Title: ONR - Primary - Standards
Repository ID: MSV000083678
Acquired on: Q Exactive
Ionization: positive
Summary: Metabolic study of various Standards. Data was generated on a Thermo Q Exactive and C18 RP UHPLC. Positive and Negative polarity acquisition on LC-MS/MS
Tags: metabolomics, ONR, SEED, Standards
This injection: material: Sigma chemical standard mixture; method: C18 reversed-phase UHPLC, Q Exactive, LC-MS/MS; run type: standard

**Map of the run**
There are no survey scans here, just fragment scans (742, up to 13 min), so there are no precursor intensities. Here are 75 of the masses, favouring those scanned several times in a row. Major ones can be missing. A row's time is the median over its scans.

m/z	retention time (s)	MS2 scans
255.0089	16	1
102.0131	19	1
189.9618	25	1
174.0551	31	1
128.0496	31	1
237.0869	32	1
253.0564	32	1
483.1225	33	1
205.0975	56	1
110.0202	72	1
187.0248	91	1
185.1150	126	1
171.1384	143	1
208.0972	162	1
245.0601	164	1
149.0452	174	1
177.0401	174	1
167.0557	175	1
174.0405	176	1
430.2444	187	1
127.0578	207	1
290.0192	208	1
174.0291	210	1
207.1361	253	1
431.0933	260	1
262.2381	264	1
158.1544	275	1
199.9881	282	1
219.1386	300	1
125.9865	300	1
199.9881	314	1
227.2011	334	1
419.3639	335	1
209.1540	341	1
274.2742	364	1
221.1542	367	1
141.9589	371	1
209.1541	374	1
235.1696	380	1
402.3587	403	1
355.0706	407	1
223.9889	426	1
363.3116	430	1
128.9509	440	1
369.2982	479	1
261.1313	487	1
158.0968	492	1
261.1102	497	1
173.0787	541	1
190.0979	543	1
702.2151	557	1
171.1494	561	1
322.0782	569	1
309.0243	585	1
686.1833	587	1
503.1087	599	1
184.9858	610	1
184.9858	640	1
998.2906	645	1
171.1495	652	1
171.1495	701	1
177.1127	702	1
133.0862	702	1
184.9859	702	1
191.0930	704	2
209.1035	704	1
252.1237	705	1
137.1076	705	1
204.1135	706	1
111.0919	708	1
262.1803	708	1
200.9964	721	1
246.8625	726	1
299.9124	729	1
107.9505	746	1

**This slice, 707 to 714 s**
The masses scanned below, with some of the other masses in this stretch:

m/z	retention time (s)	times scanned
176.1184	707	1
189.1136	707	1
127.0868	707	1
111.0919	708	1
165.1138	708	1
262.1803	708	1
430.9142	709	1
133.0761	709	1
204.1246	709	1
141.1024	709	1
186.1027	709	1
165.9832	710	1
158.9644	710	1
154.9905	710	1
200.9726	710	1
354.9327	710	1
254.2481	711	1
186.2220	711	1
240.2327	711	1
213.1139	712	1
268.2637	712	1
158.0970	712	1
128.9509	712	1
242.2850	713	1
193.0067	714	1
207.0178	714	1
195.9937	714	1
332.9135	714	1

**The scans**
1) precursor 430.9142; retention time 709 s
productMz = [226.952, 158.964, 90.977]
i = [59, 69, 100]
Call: Likely salt cluster ion.

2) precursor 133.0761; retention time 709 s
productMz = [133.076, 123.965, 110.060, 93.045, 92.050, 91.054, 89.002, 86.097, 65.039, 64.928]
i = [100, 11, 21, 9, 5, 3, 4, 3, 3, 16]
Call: Best ion formula, uncertain: C8H9N2+. This ion alone may not settle the call.

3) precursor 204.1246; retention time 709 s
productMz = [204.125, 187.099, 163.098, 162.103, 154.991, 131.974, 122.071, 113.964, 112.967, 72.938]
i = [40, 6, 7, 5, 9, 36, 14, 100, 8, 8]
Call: Composition C10H14N5+; not identified further. This ion alone may not settle the call. Some main peaks are unassigned, so the spectrum may be mixed.

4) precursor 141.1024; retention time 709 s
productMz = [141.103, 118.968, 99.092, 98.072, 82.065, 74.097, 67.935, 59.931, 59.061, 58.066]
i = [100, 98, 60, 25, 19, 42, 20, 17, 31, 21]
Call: Ion C7H13N2O+, likely [M+H]+ of C7H12N2O; structure open.

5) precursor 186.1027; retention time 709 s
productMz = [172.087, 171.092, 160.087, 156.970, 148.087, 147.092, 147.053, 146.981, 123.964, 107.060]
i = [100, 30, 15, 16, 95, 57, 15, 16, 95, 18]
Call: Best ion formula, uncertain: C11H12N3+. May be an in-source fragment.
Peak assignments: 107.060: C6H7N2+ (C5H5N lost); 147.092: C9H11N2+ (C2HN lost); 148.087: C8H10N3+ (C3H2 lost); 160.087: C9H10N3+ (C2H2 lost); 172.087: C10H10N3+ (CH2 lost)

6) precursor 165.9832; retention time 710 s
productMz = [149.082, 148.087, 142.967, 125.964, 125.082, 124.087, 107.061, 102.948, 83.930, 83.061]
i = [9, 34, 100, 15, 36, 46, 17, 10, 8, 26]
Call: Likely inorganic or metal-containing ion. This scan alone may not settle the call.

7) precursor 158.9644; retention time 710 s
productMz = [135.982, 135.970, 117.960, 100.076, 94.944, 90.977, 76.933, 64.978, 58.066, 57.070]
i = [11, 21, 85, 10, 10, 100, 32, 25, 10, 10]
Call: Likely salt cluster ion.

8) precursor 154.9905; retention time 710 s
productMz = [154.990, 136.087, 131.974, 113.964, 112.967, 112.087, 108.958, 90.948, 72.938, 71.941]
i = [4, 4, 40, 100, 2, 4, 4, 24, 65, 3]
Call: Likely inorganic or metal-containing ion.

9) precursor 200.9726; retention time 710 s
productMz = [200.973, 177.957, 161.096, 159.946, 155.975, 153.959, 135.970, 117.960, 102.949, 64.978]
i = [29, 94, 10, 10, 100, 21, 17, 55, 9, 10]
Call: Likely inorganic or metal-containing ion.

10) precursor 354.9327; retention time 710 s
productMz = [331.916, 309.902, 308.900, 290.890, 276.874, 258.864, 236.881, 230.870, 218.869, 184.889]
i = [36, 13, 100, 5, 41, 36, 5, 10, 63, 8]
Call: Likely inorganic or metal-containing ion.

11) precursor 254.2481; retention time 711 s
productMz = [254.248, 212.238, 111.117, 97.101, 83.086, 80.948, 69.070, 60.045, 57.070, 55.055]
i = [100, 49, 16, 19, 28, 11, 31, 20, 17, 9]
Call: Ion C16H32NO+, likely [M+H]+ of C16H31NO; structure open.
Peak assignments: 55.055: C4H7+ (C12H25NO lost); 57.070: C4H9+ (C12H23NO lost); 60.045: C2H6NO+ (C14H26 lost); 69.070: C5H9+ (C11H23NO lost); 83.086: C6H11+ (C10H21NO lost); 97.101: C7H13+ (C9H19NO lost); 111.117: C8H15+ (C8H17NO lost); 212.238: C14H30N+ (C2H2O lost); 254.248: C16H32NO+ precursor

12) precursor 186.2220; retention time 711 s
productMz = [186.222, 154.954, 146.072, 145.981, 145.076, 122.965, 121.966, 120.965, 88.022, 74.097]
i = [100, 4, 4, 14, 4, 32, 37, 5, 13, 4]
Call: Best ion formula, uncertain: C12H28N+.

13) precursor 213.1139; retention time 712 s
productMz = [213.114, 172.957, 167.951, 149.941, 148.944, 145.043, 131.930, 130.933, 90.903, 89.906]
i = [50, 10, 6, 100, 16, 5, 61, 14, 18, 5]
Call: Likely inorganic or metal-containing ion.

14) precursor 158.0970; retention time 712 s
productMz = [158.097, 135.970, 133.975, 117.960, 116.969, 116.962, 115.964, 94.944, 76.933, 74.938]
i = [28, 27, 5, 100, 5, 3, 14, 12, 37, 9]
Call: Likely inorganic or metal-containing ion.

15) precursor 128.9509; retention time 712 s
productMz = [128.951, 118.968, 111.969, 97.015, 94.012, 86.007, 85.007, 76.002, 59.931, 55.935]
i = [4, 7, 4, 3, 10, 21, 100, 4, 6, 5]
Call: Likely inorganic or metal-containing ion. This scan alone may not settle the call.

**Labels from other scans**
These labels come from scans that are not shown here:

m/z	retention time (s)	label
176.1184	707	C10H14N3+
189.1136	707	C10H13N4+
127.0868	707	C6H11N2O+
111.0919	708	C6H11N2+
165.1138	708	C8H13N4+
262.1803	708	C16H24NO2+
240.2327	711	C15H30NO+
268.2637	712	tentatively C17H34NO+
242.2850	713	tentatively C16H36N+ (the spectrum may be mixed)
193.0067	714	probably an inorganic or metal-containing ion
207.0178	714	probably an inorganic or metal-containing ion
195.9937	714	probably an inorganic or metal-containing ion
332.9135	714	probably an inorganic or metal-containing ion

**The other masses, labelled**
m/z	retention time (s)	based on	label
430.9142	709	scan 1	probably a salt cluster ion
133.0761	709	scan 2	tentatively C8H9N2+
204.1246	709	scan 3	probably C10H14N5+ (the spectrum may be mixed)
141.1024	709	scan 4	probably C7H12N2O [M+H]+
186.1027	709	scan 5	tentatively C11H12N3+
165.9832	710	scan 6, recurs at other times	probably an inorganic or metal-containing ion (perhaps background, or a peak's tail)
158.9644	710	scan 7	probably a salt cluster ion
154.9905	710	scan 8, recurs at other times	probably an inorganic or metal-containing ion (perhaps background, or a peak's tail)
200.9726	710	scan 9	probably an inorganic or metal-containing ion
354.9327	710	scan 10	probably an inorganic or metal-containing ion
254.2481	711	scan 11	probably C16H31NO [M+H]+
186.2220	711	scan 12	tentatively C12H28N+
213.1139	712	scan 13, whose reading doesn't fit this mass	unknown
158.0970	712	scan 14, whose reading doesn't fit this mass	unknown
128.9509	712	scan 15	probably an inorganic or metal-containing ion